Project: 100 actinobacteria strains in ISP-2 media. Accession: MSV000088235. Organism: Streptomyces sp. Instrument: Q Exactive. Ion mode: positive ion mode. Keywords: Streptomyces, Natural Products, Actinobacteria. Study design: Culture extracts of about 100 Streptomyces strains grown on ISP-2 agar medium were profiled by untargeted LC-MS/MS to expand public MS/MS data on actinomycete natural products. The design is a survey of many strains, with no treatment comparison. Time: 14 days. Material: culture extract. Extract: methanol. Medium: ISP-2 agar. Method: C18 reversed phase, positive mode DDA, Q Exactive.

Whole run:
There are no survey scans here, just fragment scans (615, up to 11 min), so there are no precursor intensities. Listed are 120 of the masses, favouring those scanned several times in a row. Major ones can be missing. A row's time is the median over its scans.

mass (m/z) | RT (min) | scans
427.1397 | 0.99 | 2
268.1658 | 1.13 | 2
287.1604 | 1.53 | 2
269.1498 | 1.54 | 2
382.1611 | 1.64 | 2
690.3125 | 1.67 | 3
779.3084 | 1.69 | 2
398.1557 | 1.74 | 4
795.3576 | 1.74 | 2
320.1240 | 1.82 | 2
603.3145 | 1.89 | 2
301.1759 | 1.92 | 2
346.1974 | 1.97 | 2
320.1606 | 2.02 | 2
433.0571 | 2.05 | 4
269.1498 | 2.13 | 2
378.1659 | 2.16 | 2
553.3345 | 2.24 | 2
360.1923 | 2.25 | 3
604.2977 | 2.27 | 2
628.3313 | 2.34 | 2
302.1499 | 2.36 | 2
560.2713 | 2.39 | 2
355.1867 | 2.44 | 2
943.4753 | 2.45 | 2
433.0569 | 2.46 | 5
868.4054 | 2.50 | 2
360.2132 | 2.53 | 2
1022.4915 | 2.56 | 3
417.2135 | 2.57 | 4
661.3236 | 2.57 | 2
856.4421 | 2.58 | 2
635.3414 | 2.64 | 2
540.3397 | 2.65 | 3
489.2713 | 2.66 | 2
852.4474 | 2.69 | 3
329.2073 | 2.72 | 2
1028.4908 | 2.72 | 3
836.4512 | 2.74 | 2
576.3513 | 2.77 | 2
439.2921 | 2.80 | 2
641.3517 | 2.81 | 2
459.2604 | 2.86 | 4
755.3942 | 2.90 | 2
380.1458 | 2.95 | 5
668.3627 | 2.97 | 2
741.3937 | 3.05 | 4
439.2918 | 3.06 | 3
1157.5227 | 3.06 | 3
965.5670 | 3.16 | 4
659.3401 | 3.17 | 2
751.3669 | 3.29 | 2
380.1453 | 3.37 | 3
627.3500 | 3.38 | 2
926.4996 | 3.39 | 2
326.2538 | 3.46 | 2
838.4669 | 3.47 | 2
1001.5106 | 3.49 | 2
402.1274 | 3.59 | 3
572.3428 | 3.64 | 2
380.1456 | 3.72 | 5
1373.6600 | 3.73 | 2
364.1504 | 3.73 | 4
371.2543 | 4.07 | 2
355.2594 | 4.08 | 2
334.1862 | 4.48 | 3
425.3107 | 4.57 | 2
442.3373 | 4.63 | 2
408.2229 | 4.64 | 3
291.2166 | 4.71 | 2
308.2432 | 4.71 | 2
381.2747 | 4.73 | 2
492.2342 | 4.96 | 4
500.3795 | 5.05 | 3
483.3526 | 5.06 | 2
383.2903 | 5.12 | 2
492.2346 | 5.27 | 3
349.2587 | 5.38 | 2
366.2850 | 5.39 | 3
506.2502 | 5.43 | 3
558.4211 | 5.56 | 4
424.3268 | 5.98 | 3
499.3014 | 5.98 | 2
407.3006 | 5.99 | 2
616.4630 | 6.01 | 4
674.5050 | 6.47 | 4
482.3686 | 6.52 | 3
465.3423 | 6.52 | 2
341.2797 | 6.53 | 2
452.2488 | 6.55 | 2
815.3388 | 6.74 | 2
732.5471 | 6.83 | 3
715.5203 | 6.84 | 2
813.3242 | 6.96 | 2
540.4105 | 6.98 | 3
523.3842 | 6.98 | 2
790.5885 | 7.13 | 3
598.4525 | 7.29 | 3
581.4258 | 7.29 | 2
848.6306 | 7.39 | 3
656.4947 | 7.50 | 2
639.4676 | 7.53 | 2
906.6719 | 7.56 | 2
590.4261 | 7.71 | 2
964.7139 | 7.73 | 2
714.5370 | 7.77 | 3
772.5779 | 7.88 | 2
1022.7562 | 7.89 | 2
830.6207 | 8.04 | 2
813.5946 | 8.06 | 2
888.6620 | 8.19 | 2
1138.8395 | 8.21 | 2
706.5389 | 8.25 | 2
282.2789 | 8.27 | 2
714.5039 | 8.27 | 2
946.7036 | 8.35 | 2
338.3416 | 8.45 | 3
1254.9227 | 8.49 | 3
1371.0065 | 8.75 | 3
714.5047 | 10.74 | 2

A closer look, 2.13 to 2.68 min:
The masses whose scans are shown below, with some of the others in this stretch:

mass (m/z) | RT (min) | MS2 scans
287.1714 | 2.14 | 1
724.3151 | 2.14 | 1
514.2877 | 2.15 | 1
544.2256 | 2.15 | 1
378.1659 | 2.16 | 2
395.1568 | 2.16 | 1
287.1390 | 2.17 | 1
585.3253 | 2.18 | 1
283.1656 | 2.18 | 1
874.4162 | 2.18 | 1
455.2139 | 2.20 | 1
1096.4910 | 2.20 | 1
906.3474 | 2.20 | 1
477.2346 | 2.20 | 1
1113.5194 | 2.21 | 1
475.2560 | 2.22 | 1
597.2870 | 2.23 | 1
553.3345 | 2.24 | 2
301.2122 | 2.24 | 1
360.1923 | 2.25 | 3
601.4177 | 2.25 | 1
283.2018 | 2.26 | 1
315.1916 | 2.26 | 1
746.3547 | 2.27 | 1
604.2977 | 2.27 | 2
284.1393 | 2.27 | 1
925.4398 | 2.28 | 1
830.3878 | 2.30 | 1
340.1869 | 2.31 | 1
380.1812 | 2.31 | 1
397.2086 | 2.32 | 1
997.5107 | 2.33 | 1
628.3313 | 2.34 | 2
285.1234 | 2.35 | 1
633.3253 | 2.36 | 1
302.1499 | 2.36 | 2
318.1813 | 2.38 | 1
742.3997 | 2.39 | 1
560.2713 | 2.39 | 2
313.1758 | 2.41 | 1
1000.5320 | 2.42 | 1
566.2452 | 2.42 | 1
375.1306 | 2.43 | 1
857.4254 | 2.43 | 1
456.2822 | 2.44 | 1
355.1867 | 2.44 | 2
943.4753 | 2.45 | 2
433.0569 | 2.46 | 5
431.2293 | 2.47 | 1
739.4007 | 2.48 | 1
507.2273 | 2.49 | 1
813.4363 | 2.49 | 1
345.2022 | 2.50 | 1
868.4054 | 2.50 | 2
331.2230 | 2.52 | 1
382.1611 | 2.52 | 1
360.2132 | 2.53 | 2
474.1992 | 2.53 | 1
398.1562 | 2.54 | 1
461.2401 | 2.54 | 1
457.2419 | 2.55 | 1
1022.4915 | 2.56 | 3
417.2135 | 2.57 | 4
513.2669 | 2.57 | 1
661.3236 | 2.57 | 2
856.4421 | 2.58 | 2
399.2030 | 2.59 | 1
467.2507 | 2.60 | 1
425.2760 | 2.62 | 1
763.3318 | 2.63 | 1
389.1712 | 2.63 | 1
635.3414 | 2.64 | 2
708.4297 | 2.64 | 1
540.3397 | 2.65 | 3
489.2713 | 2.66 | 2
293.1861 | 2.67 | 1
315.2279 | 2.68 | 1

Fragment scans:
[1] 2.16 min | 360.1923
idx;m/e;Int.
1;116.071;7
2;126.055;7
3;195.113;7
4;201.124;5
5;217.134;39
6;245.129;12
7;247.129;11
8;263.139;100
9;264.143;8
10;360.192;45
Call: Tentatively Pro-Pro-Phe, O=C(O)C(Cc1ccccc1)NC(=O)C1CCCN1C(=O)C1CCCN1 or a related isomer (C19H25N3O4, [M+H]+).
Peak assignments: 116.071 C5H10NO2+ | 126.055 C6H8NO2+ | 195.113 C10H15N2O2+ | 201.124 C9H17N2O3+ | 217.134 C13H17N2O+ | 245.129 C14H17N2O2+ | 263.139 C14H19N2O3+ (loss of C5H7NO) | 360.192 C19H26N3O4+ (precursor)

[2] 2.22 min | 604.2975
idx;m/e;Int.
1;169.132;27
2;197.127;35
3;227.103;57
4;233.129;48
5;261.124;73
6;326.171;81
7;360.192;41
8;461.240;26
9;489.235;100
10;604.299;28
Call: Likely beta-casochemotide-1, CC(C)C(NC(=O)C1CCCN1C(=O)C(N)Cc1ccc(O)cc1)C(=O)NC(CCC(=O)O)C(=O)N1CCCC1C(=O)O or a close isomer (C29H41N5O9, [M+H]+). Likely class: Polypeptides.
Peak assignments: 197.127 C8H15N5O+• | 227.103 C10H15N2O4+ | 233.129 C13H17N2O2+ | 261.124 C14H17N2O3+ | 326.171 C15H24N3O5+ | 360.192 C19H26N3O4+ | 461.240 C23H33N4O6+ | 489.235 C24H33N4O7+ | 604.299 C29H42N5O9+ (precursor)

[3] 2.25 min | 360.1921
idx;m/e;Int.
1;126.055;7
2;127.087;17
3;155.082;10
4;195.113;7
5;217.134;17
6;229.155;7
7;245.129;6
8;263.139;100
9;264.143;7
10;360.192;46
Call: Tentatively Pro-Pro-Phe, O=C(O)C(Cc1ccccc1)NC(=O)C1CCCN1C(=O)C1CCCN1 or a related isomer (C19H25N3O4, [M+H]+). Likely class: Polypeptides.
Peak assignments: 126.055 C6H8NO2+ | 127.087 C6H11N2O+ | 155.082 C7H11N2O2+ | 195.113 C10H15N2O2+ | 217.134 C13H17N2O+ | 229.155 C11H21N2O3+ | 245.129 C14H17N2O2+ | 263.139 C14H19N2O3+ (loss of C5H7NO) | 360.192 C19H26N3O4+ (precursor)

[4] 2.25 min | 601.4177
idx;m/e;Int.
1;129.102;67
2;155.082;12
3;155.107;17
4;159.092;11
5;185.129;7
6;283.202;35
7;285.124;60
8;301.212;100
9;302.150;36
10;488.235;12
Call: The ion at 301.212 would be the monomer if this is a proton-bound dimer. Fragments with one fitting formula: 159.092 C10H11N2+, 155.107 C9H15O2+, 129.102 C6H13N2O+. Candidate ion formulas, none certain: C30H57N4O8+, score 0.10.

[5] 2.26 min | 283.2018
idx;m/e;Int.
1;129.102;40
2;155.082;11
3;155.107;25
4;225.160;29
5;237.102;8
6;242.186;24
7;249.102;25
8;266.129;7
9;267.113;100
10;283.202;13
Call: The ion is C15H27N2O3+. This ion alone may not settle the call.
Peak assignments: 129.102 C6H13N2O+ | 155.082 C7H11N2O2+ | 155.107 C9H15O2+ | 225.160 C12H21N2O2+ (loss of C3H6O) | 283.202 C15H27N2O3+ (precursor)

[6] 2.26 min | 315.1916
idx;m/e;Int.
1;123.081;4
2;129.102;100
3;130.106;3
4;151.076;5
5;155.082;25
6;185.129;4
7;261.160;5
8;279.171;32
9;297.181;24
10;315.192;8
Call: C15H27N2O5+; most likely C15H26N2O5 as [M+H]+. No structure assigned.
Possible structures for C15H26N2O5 [M+H]+ (probability): CC(C)C=CC(O)C(O)C(O)C(=O)NC1CCCCNC1=O (0.11) | other (0.89)
Peak assignments: 129.102 C6H13N2O+ | 151.076 C9H11O2+ | 155.082 C7H11N2O2+ | 261.160 C15H21N2O2+ (loss of 3 H2O) | 279.171 C15H23N2O3+ (loss of 2 H2O) | 297.181 C15H25N2O4+ (loss of H2O) | 315.192 C15H27N2O5+ (precursor)

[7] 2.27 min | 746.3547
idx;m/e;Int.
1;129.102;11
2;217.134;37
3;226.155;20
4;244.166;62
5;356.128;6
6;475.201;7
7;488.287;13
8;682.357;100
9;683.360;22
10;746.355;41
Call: C35H52N7O9S+; most likely C35H51N7O9S as [M+H]+. No structure assigned.
Possible structures for C35H51N7O9S [M+H]+ (probability): CS(=O)CCC(NC(=O)C1CCC(=O)N1)C(=O)N1CCCC1C(=O)NC(Cc1ccccc1)C(=O)N1CCCC1C(=O)NC(CCCCN)C(=O)O (in silico) (0.20) | other (0.80)
Peak assignments: 129.102 C6H13N2O+ | 217.134 C13H17N2O+ | 226.155 C11H20N3O2+ | 244.166 C11H22N3O3+ | 746.355 C35H52N7O9S+ (precursor)

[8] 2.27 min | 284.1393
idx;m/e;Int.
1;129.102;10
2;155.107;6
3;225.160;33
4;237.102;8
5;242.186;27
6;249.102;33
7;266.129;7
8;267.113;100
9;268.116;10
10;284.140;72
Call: The ion is C16H18N3O2+.
Peak assignments: 129.102 C6H13N2O+ | 237.102 C15H13N2O+ (loss of CH5NO) | 249.102 C16H13N2O+ (loss of H2O + NH3) | 266.129 C16H16N3O+ (loss of H2O) | 267.113 C16H15N2O2+ (loss of NH3) | 284.140 C16H18N3O2+ (precursor)

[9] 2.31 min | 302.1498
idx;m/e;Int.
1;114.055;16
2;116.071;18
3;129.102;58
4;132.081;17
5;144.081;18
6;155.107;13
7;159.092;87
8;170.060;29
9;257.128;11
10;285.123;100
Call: Formula C16H19N3O3, ion [M+H]+. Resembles trp-pro (NC(Cc1c[nH]c2ccccc12)C(=O)N1CCCC1C(=O)O) but not peak for peak; possibly an isomer.
Peak assignments: 132.081 C9H10N+ | 144.081 C10H10N+ | 159.092 C10H11N2+ | 170.060 C11H8NO+ | 257.128 C15H17N2O2+ (loss of CH3NO) | 285.123 C16H17N2O3+ (loss of NH3)

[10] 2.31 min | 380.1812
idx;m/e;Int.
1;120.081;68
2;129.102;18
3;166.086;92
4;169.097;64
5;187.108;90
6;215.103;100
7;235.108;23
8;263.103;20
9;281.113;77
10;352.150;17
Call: C18H26N3O6+; most likely C18H25N3O6 as [M+H]+. No structure assigned.
Possible structures for C18H25N3O6 [M+H]+ (probability): Val-Asp-Phe, CC(C)C(N)C(=O)NC(CC(=O)O)C(=O)NC(Cc1ccccc1)C(=O)O (0.43) | other (0.57)
Peak assignments: 120.081 C8H10N+ | 129.102 C6H13N2O+ | 166.086 C9H12NO2+ | 169.097 C8H13N2O2+ | 187.108 C8H15N2O3+ | 215.103 C9H15N2O4+ | 235.108 C12H15N2O3+ | 263.103 C13H15N2O4+ | 281.113 C13H17N2O5+ (loss of C5H9NO) | 352.150 C16H22N3O6+ (loss of C2H4)

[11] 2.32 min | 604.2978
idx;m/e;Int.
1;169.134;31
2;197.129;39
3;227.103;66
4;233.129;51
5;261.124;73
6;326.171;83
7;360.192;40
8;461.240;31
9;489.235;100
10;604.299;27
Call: Likely beta-casochemotide-1, CC(C)C(NC(=O)C1CCCN1C(=O)C(N)Cc1ccc(O)cc1)C(=O)NC(CCC(=O)O)C(=O)N1CCCC1C(=O)O or a close isomer (C29H41N5O9, [M+H]+).
Peak assignments: 169.134 C9H17N2O+ | 197.129 C10H17N2O2+ | 227.103 C10H15N2O4+ | 233.129 C13H17N2O2+ | 261.124 C14H17N2O3+ | 326.171 C15H24N3O5+ | 360.192 C19H26N3O4+ | 461.240 C23H33N4O6+ | 489.235 C24H33N4O7+ | 604.299 C29H42N5O9+ (precursor)

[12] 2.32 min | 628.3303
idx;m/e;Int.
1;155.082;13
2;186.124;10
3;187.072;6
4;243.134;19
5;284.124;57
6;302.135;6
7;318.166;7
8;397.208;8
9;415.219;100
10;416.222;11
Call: C27H46N7O10+; most likely C27H45N7O10 as [M+H]+. No structure assigned.
Possible structures for C27H45N7O10 [M+H]+ (probability): CCC(C)C(NC(=O)C(CCC(=O)O)NC(=O)CNC(=O)C1CCCN1C(=O)C(NC(=O)C(N)CC(N)=O)C(C)C)C(=O)O (in silico) (0.08) | CC(C)CC(NC(=O)C(CCC(=O)O)NC(=O)CNC(=O)C1CCCN1C(=O)C(NC(=O)C(N)CC(N)=O)C(C)C)C(=O)O (in silico) (0.03) | other (0.89)
Peak assignments: 155.082 C7H11N2O2+ | 186.124 C8H16N3O2+ | 187.072 C7H11N2O4+ | 415.219 C18H31N4O7+

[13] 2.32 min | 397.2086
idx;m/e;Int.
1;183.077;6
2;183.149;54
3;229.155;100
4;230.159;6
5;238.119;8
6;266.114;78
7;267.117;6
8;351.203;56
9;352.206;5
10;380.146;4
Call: C18H29N4O6+; most likely C18H28N4O6 as [M+H]+. No structure assigned. Likely class: Polypeptides.
Possible structures for C18H28N4O6 [M+H]+ (probability): CCC(C)C(NC(=O)C1CCCN1C(=O)CNC(=O)C1CCC(=O)N1)C(=O)O (in silico) (0.18) | CC(C)CC(NC(=O)C1CCCN1C(=O)CNC(=O)C1CCC(=O)N1)C(=O)O (in silico) (0.05) | other (0.77)
Peak assignments: 183.077 C8H11N2O3+ | 183.149 C10H19N2O+ | 229.155 C11H21N2O3+ | 238.119 C11H16N3O3+ | 266.114 C12H16N3O4+ | 351.203 C17H27N4O4+ (loss of CH2O2)

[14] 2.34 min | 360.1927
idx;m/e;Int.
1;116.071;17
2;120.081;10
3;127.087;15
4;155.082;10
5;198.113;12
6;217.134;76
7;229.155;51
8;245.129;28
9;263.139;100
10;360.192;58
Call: Tentatively Phe-Pro-Pro, NC(Cc1ccccc1)C(=O)N1CCCC1C(=O)N1CCCC1C(=O)O or a related isomer (C19H25N3O4, [M+H]+). This scan alone may not settle the call.
Peak assignments: 116.071 C5H10NO2+ | 120.081 C8H10N+ | 127.087 C6H11N2O+ | 155.082 C7H11N2O2+ | 198.113 C10H16NO3+ | 217.134 C13H17N2O+ | 229.155 C11H21N2O3+ | 245.129 C14H17N2O2+ | 263.139 C14H19N2O3+ (loss of C5H7NO) | 360.192 C19H26N3O4+ (precursor)

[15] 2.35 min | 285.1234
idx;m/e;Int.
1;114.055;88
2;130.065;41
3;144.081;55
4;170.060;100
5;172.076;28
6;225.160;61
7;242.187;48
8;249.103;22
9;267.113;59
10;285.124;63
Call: Comes out with scan 9, and together they fit one molecule, C16H19N3O3, as [M+H]+ there and [M+H-NH3]+ here. The ion is then C16H17N2O3+.
Peak assignments: 114.055 C5H8NO2+ | 130.065 C9H8N+ | 144.081 C10H10N+ | 170.060 C11H8NO+ | 172.076 C11H10NO+ | 249.103 C16H13N2O+ (loss of 2 H2O) | 267.113 C16H15N2O2+ (loss of H2O) | 285.124 C16H17N2O3+ (precursor)

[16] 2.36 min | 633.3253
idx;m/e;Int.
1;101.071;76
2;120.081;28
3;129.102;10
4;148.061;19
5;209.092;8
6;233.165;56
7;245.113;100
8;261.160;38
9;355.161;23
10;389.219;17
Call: C30H45N6O9+; most likely C30H44N6O9 as [M+H]+. No structure assigned.
Possible structures for C30H44N6O9 [M+H]+ (probability): CC(C)CC(NC(=O)C(N)Cc1ccccc1)C(=O)NC(CCC(N)=O)C(=O)N1CCCC1C(=O)NC(CCC(=O)O)C(=O)O (in silico) (0.10) | CCC(C)C(NC(=O)C(N)Cc1ccccc1)C(=O)NC(CCC(N)=O)C(=O)N1CCCC1C(=O)NC(CCC(=O)O)C(=O)O (in silico) (0.03) | other (0.87)
Peak assignments: 101.071 C4H9N2O+ | 120.081 C8H10N+ | 129.102 C6H13N2O+ | 148.061 C5H10NO4+ | 209.092 C10H13N2O3+ | 233.165 C14H21N2O+ | 261.160 C15H21N2O2+ | 355.161 C15H23N4O6+

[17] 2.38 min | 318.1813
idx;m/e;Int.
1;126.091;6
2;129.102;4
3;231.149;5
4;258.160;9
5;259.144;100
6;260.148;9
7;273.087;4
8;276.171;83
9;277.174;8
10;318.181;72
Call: C17H24N3O3+; most likely C17H23N3O3 as [M+H]+. No structure assigned. Likely class: Carboxylic acids and derivatives.
Possible structures for C17H23N3O3 [M+H]+ (probability): CC(=O)NCCCCC1NC(=O)C(Cc2ccccc2)NC1=O (in silico) (0.17) | other (0.83)
Peak assignments: 126.091 C7H12NO+ | 129.102 C6H13N2O+ | 231.149 C14H19N2O+ (loss of C3H5NO2) | 258.160 C15H20N3O+ (loss of C2H4O2) | 259.144 C15H19N2O2+ (loss of C2H5NO) | 276.171 C15H22N3O2+ (loss of C2H2O) | 318.181 C17H24N3O3+ (precursor)

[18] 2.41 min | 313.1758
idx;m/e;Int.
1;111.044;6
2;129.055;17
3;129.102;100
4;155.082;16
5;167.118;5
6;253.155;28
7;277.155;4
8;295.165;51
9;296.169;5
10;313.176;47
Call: Best ion formula, uncertain: C15H25N2O5+.
Peak assignments: 111.044 C6H7O2+ | 129.055 C6H9O3+ | 129.102 C6H13N2O+ | 155.082 C7H11N2O2+ | 167.118 C9H15N2O+ | 253.155 C13H21N2O3+ (loss of C2H4O2) | 277.155 C15H21N2O3+ (loss of 2 H2O) | 295.165 C15H23N2O4+ (loss of H2O) | 313.176 C15H25N2O5+ (precursor)

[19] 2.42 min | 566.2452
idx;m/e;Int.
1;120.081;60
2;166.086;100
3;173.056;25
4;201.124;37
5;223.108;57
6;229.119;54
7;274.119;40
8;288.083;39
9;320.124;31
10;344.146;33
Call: C25H36N5O10+; most likely C25H35N5O10 as [M+H]+. No structure assigned.
Peak assignments: 120.081 C8H10N+ | 166.086 C9H12NO2+ | 173.056 C6H9N2O4+ | 201.124 C9H17N2O3+ | 223.108 C11H15N2O3+ | 229.119 C10H17N2O4+ | 274.119 C14H16N3O3+ | 288.083 C10H14N3O7+ | 320.124 C15H18N3O5+ | 344.146 C14H22N3O7+

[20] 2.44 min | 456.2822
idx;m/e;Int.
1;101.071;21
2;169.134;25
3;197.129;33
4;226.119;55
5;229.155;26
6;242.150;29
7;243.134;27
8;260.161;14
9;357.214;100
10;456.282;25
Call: C21H38N5O6+; most likely C21H37N5O6 as [M+H]+. No structure assigned.
Possible structures for C21H37N5O6 [M+H]+ (probability): CC(C)CC(NC(=O)C(CCC(N)=O)NC(=O)C1CCCN1C(=O)C(N)C(C)C)C(=O)O (in silico) (0.15) | CCC(C)C(NC(=O)C(CCC(N)=O)NC(=O)C1CCCN1C(=O)C(N)C(C)C)C(=O)O (in silico) (0.05) | other (0.80)
Peak assignments: 101.071 C4H9N2O+ | 169.134 C9H17N2O+ | 197.129 C10H17N2O2+ | 226.119 C10H16N3O3+ | 229.155 C11H21N2O3+ | 242.150 C11H20N3O3+ | 243.134 C11H19N2O4+ | 260.161 C11H22N3O4+ | 357.214 C16H29N4O5+ (loss of C5H9NO) | 456.282 C21H38N5O6+ (precursor)

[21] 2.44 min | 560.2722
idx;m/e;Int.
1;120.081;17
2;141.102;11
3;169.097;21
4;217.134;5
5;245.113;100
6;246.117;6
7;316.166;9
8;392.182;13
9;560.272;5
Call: Likely CC(N)C(=O)N1CCCC1C(=O)NC(Cc1ccccc1)C(=O)N1CCCC1C(=O)NC(CCC(=O)O)C(=O)O or a close isomer (C27H37N5O8, [M+H]+). Likely class: Polypeptides.
Peak assignments: 120.081 C8H10N+ | 141.102 C7H13N2O+ | 169.097 C8H13N2O2+ | 217.134 C13H17N2O+ | 245.113 C10H17N2O5+ | 316.166 C17H22N3O3+ | 392.182 C19H26N3O6+ | 560.272 C27H38N5O8+ (precursor)

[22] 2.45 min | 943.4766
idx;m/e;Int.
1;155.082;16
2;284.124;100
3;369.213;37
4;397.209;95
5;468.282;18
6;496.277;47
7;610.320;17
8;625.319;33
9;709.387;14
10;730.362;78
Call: Best ion formula, uncertain: C40H67N10O16+.
Peak assignments: 155.082 C7H11N2O2+

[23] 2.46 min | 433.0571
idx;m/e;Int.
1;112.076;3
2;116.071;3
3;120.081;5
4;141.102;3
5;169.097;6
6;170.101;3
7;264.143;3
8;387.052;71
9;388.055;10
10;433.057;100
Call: Precursor loses CH2O2 to 387.052. Fragments with one fitting formula: 169.097 C8H13N2O2+, 120.081 C8H10N+.

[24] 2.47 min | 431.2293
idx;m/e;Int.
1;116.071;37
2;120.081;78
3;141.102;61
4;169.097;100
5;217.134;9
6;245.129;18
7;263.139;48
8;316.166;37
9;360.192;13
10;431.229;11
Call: C22H31N4O5+; most likely C22H30N4O5 as [M+H]+. No structure assigned. Likely class: Polypeptides.
Possible structures for C22H30N4O5 [M+H]+ (probability): CC(N)C(=O)N1CCCC1C(=O)NC(Cc1ccccc1)C(=O)N1CCCC1C(=O)O (in silico) (0.22) | other (0.78)
Peak assignments: 116.071 C5H10NO2+ | 120.081 C8H10N+ | 141.102 C7H13N2O+ | 169.097 C8H13N2O2+ | 217.134 C13H17N2O+ | 245.129 C14H17N2O2+ | 263.139 C14H19N2O3+ | 316.166 C17H22N3O3+ | 360.192 C19H26N3O4+ (loss of C3H5NO) | 431.229 C22H31N4O5+ (precursor)

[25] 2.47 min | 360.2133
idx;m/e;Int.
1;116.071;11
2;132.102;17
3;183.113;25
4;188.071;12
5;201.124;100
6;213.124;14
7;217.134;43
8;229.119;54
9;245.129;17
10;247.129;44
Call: Tentatively Leu-Asp-Ile, CCC(C)C(NC(=O)C(CC(=O)O)NC(=O)C(N)CC(C)C)C(=O)O or a related isomer (C16H29N3O6, [M+H]+).
Peak assignments: 116.071 C5H10NO2+ | 132.102 C6H14NO2+ | 183.113 C9H15N2O2+ | 188.071 C11H10NO2+ | 201.124 C9H17N2O3+ | 213.124 C10H17N2O3+ | 217.134 C13H17N2O+ | 229.119 C10H17N2O4+ | 245.129 C14H17N2O2+ | 247.129 C10H19N2O5+

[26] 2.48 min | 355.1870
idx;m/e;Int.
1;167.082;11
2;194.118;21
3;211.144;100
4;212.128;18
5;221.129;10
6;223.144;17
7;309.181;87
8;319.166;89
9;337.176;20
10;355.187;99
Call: Tentatively CC(C)CC1C(=O)N2CCCC2C2(O)OC(C(=O)O)(C(C)C)C(=O)N12 or a related isomer (C17H26N2O6, [M+H]+).
Possible structures for C17H26N2O6 [M+H]+ (probability): CC(C)CC1C(=O)N2CCCC2C2(O)OC(C(=O)O)(C(C)C)C(=O)N12 (0.27) | other (0.73)
Peak assignments: 167.082 C8H11N2O2+ | 194.118 C11H16NO2+ | 211.144 C11H19N2O2+ | 212.128 C11H18NO3+ | 221.129 C12H17N2O2+ | 223.144 C12H19N2O2+ | 309.181 C16H25N2O4+ (loss of CH2O2) | 319.166 C17H23N2O4+ (loss of 2 H2O) | 337.176 C17H25N2O5+ (loss of H2O) | 355.187 C17H27N2O6+ (precursor)

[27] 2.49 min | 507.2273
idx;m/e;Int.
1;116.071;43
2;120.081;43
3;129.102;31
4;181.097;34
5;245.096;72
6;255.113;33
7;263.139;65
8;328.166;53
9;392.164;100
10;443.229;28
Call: C24H35N4O6S+; most likely C24H34N4O6S as [M+H]+. No structure assigned.
Possible structures for C24H34N4O6S [M+H]+ (probability): CS(=O)CCC(N)C(=O)N1CCCC1C(=O)NC(Cc1ccccc1)C(=O)N1CCCC1C(=O)O (in silico) (0.11) | other (0.89)
Peak assignments: 116.071 C5H10NO2+ | 120.081 C8H10N+ | 129.102 C6H13N2O+ | 181.097 C9H13N2O2+ | 263.139 C14H19N2O3+ | 328.166 C18H22N3O3+ | 392.164 C19H26N3O4S+ | 443.229 C23H31N4O5+ (loss of CH4OS)

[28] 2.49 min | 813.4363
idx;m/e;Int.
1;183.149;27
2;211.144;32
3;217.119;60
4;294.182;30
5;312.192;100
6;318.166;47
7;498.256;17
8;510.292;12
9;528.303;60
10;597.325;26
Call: C36H61N8O13+; most likely C36H60N8O13 as [M+H]+. No structure assigned.
Peak assignments: 183.149 C10H19N2O+ | 211.144 C11H19N2O2+ | 294.182 C15H24N3O3+

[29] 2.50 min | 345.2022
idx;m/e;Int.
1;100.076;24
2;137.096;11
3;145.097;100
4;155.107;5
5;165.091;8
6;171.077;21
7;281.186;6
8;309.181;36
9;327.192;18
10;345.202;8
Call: C16H29N2O6+; most likely C16H28N2O6 as [M+H]+. No structure assigned.
Peak assignments: 100.076 C5H10NO+ | 137.096 C9H13O+ | 145.097 C6H13N2O2+ | 155.107 C9H15O2+ | 165.091 C10H13O2+ | 171.077 C7H11N2O3+ | 281.186 C15H25N2O3+ (loss of CH2O2 + H2O) | 309.181 C16H25N2O4+ (loss of 2 H2O) | 327.192 C16H27N2O5+ (loss of H2O) | 345.202 C16H29N2O6+ (precursor)

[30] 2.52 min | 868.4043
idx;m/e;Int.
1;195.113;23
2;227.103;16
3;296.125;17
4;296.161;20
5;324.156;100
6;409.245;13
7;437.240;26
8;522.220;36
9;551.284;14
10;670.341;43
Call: Best ion formula, uncertain: C37H58N9O15+. This scan alone may not settle the call.
Peak assignments: 195.113 C10H15N2O2+

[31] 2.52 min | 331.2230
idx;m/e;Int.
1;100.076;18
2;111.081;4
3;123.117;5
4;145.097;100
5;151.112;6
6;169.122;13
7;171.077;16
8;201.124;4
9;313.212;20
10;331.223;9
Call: C16H31N2O5+; most likely C16H30N2O5 as [M+H]+. No structure assigned.
Peak assignments: 100.076 C5H10NO+ | 123.117 C9H15+ | 145.097 C6H13N2O2+ | 151.112 C10H15O+ | 169.122 C10H17O2+ | 171.077 C7H11N2O3+ | 313.212 C16H29N2O4+ (loss of H2O) | 331.223 C16H31N2O5+ (precursor)

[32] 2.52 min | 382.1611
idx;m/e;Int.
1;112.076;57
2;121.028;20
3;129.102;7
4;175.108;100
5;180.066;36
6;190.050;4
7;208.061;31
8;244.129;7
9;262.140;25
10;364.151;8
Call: C17H24N3O7+; most likely C17H23N3O7 as [M+H]+. No structure assigned.
Peak assignments: 112.076 C6H10NO+ | 121.028 C7H5O2+ | 129.102 C6H13N2O+ | 175.108 C7H15N2O3+ | 180.066 C9H10NO3+ | 190.050 C10H8NO3+ | 208.061 C10H10NO4+ | 244.129 C10H18N3O4+ | 262.140 C10H20N3O5+ | 364.151 C17H22N3O6+ (loss of H2O)

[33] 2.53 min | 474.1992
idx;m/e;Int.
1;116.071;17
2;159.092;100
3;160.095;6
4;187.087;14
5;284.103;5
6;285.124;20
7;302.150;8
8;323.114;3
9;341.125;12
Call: C22H28N5O7+; most likely C22H27N5O7 as [M+H]+. No structure assigned. Likely class: Carboxylic acids and derivatives.
Possible structures for C22H27N5O7 [M+H]+ (probability): NCC(=O)NC(CC(=O)O)C(=O)NC(Cc1c[nH]c2ccccc12)C(=O)N1CCCC1C(=O)O (in silico) (0.22) | other (0.78)
Peak assignments: 116.071 C5H10NO2+ | 159.092 C10H11N2+ | 187.087 C11H11N2O+ | 284.103 C15H14N3O3+ | 285.124 C16H17N2O3+ | 302.150 C16H20N3O3+ | 341.125 C17H17N4O4+

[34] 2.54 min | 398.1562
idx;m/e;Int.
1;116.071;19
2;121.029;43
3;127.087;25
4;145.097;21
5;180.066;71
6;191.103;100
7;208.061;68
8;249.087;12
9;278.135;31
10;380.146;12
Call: Level 4: C17H23N3O8 | [M+H]+.
Peak assignments: 116.071 C5H10NO2+ | 121.029 C7H5O2+ | 127.087 C6H11N2O+ | 145.097 C6H13N2O2+ | 180.066 C9H10NO3+ | 191.103 C7H15N2O4+ | 208.061 C10H10NO4+ | 249.087 C12H13N2O4+ | 278.135 C10H20N3O6+ | 380.146 C17H22N3O7+ (loss of H2O)

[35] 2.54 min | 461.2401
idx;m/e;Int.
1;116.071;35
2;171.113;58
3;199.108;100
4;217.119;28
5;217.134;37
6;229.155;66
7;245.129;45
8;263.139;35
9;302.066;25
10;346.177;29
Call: C23H33N4O6+; most likely C23H32N4O6 as [M+H]+. No structure assigned. Likely class: Polypeptides.
Peak assignments: 116.071 C5H10NO2+ | 171.113 C8H15N2O2+ | 199.108 C9H15N2O3+ | 217.119 C9H17N2O4+ | 217.134 C13H17N2O+ | 229.155 C11H21N2O3+ | 245.129 C14H17N2O2+ | 263.139 C14H19N2O3+ | 302.066 C15H12NO6+ | 346.177 C18H24N3O4+

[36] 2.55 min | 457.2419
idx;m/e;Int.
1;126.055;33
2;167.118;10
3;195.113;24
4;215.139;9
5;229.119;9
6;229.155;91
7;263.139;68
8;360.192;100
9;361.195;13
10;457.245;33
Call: C24H33N4O5+; most likely C24H32N4O5 as [M+H]+. No structure assigned.
Possible structures for C24H32N4O5 [M+H]+ (probability): O=C(O)C(Cc1ccccc1)NC(=O)C1CCCN1C(=O)C1CCCN1C(=O)C1CCCN1 (in silico) (0.21) | other (0.79)
Peak assignments: 126.055 C6H8NO2+ | 167.118 C9H15N2O+ | 195.113 C10H15N2O2+ | 215.139 C10H19N2O3+ | 229.119 C10H17N2O4+ | 229.155 C11H21N2O3+ | 263.139 C14H19N2O3+ | 360.192 C19H26N3O4+ (loss of C5H7NO) | 457.245 C24H33N4O5+ (precursor)

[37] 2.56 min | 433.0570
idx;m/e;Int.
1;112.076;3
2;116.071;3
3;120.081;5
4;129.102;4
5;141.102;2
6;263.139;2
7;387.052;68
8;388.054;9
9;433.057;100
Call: Precursor loses CH2O2 to 387.052. Fragments with one fitting formula: 129.102 C6H13N2O+, 120.081 C8H10N+.

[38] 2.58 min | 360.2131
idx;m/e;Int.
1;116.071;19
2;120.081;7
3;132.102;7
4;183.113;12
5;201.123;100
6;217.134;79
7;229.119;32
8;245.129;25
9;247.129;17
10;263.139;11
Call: C16H30N3O6+; most likely C16H29N3O6 as [M+H]+. No structure assigned.
Peak assignments: 116.071 C5H10NO2+ | 120.081 C8H10N+ | 132.102 C6H14NO2+ | 183.113 C9H15N2O2+ | 201.123 C9H17N2O3+ | 217.134 C13H17N2O+ | 229.119 C10H17N2O4+ | 245.129 C14H17N2O2+ | 247.129 C10H19N2O5+ | 263.139 C14H19N2O3+

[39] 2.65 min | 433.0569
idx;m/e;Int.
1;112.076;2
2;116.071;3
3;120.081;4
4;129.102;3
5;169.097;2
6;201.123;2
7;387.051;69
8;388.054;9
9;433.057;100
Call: Precursor loses CH2O2 to 387.051. Fragments with one fitting formula: 120.081 C8H10N+.

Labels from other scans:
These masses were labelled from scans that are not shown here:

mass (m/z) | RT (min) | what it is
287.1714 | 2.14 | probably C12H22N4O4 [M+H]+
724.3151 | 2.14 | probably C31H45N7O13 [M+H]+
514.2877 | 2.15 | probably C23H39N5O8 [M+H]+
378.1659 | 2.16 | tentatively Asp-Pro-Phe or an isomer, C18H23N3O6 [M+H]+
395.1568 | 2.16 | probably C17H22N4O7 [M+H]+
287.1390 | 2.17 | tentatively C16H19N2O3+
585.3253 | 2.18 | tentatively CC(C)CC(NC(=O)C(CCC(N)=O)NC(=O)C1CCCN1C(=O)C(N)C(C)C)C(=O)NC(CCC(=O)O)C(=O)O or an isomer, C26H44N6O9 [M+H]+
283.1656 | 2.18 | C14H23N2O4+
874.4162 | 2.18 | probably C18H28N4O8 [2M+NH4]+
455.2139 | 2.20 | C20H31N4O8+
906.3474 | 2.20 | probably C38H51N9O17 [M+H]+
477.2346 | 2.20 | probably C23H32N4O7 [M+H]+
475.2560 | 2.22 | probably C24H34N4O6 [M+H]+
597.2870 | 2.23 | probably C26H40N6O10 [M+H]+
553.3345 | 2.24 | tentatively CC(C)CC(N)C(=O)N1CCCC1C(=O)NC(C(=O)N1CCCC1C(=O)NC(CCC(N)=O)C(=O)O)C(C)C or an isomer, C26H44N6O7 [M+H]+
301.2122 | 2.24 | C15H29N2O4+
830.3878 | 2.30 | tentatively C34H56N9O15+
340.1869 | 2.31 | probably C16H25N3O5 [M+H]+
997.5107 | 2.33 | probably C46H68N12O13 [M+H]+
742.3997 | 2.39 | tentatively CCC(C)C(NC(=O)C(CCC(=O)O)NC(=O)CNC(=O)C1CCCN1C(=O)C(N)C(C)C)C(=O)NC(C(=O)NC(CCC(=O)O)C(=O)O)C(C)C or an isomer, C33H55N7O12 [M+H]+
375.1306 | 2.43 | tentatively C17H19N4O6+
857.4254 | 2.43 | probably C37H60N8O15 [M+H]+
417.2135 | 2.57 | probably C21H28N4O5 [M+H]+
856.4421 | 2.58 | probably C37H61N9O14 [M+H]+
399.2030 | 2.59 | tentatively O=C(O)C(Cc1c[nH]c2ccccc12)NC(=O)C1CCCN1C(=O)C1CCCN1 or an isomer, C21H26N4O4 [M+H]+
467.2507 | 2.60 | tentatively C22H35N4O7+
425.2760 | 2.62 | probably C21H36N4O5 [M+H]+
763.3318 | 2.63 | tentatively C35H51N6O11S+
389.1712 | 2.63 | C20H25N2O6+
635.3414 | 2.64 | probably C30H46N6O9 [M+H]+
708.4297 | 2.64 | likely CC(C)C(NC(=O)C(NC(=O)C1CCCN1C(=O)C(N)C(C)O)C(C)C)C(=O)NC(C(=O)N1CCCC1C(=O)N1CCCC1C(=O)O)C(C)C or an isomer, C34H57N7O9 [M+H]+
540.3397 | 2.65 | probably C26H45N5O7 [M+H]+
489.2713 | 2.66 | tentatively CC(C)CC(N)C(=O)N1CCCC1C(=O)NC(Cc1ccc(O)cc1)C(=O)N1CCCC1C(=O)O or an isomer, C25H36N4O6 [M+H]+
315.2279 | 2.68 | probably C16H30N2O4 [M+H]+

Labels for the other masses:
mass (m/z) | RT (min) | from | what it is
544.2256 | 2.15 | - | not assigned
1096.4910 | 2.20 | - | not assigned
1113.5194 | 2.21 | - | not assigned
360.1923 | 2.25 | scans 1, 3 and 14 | tentatively Pro-Pro-Phe or an isomer, C19H25N3O4 [M+H]+
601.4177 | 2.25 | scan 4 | not assigned
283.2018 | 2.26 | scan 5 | probably C15H27N2O3+
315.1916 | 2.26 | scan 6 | probably C15H26N2O5 [M+H]+
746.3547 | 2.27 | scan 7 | probably C35H51N7O9S [M+H]+
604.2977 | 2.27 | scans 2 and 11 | likely beta-casochemotide-1 or an isomer, C29H41N5O9 [M+H]+
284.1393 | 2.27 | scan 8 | C16H18N3O2+
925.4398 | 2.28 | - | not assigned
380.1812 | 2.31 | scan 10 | probably C18H25N3O6 [M+H]+
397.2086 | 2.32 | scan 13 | probably C18H28N4O6 [M+H]+
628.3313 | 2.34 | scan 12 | probably C27H45N7O10 [M+H]+
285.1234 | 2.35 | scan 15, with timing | probably [M+H-NH3]+ of the molecule that gives 302.1499 (tentatively trp-pro or an isomer)
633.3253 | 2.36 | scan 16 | probably C30H44N6O9 [M+H]+
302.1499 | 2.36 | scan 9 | tentatively trp-pro or an isomer, C16H19N3O3 [M+H]+
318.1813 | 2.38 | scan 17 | probably C17H23N3O3 [M+H]+
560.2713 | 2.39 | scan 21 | likely CC(N)C(=O)N1CCCC1C(=O)NC(Cc1ccccc1)C(=O)N1CCCC1C(=O)NC(CCC(=O)O)C(=O)O or an isomer, C27H37N5O8 [M+H]+
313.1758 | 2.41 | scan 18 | tentatively C15H25N2O5+
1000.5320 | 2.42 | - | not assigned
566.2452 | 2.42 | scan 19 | probably C25H35N5O10 [M+H]+
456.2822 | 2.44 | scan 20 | probably C21H37N5O6 [M+H]+
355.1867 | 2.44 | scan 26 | tentatively CC(C)CC1C(=O)N2CCCC2C2(O)OC(C(=O)O)(C(C)C)C(=O)N12 or an isomer, C17H26N2O6 [M+H]+
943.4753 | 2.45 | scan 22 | tentatively C40H67N10O16+
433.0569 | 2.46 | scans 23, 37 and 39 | not assigned
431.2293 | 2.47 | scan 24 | probably C22H30N4O5 [M+H]+
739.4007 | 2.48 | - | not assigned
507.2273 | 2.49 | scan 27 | probably C24H34N4O6S [M+H]+
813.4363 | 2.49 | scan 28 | probably C36H60N8O13 [M+H]+
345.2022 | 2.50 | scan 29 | probably C16H28N2O6 [M+H]+
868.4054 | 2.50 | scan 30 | tentatively C37H58N9O15+
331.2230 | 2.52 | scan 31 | probably C16H30N2O5 [M+H]+
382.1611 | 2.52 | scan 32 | probably C17H23N3O7 [M+H]+
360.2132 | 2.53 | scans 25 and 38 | tentatively Leu-Asp-Ile or an isomer, C16H29N3O6 [M+H]+
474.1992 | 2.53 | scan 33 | probably C22H27N5O7 [M+H]+
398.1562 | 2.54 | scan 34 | probably C17H23N3O8 [M+H]+
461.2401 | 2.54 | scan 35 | probably C23H32N4O6 [M+H]+
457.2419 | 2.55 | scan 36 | probably C24H32N4O5 [M+H]+
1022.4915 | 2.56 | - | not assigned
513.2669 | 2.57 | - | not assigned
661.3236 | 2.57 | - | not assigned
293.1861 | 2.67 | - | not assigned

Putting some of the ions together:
- At 2.36 min, 2 masses probably come from one molecule, tentatively trp-pro or an isomer (C16H19N3O3): 302.1499 [M+H]+ and 285.1234 [M+H-NH3]+.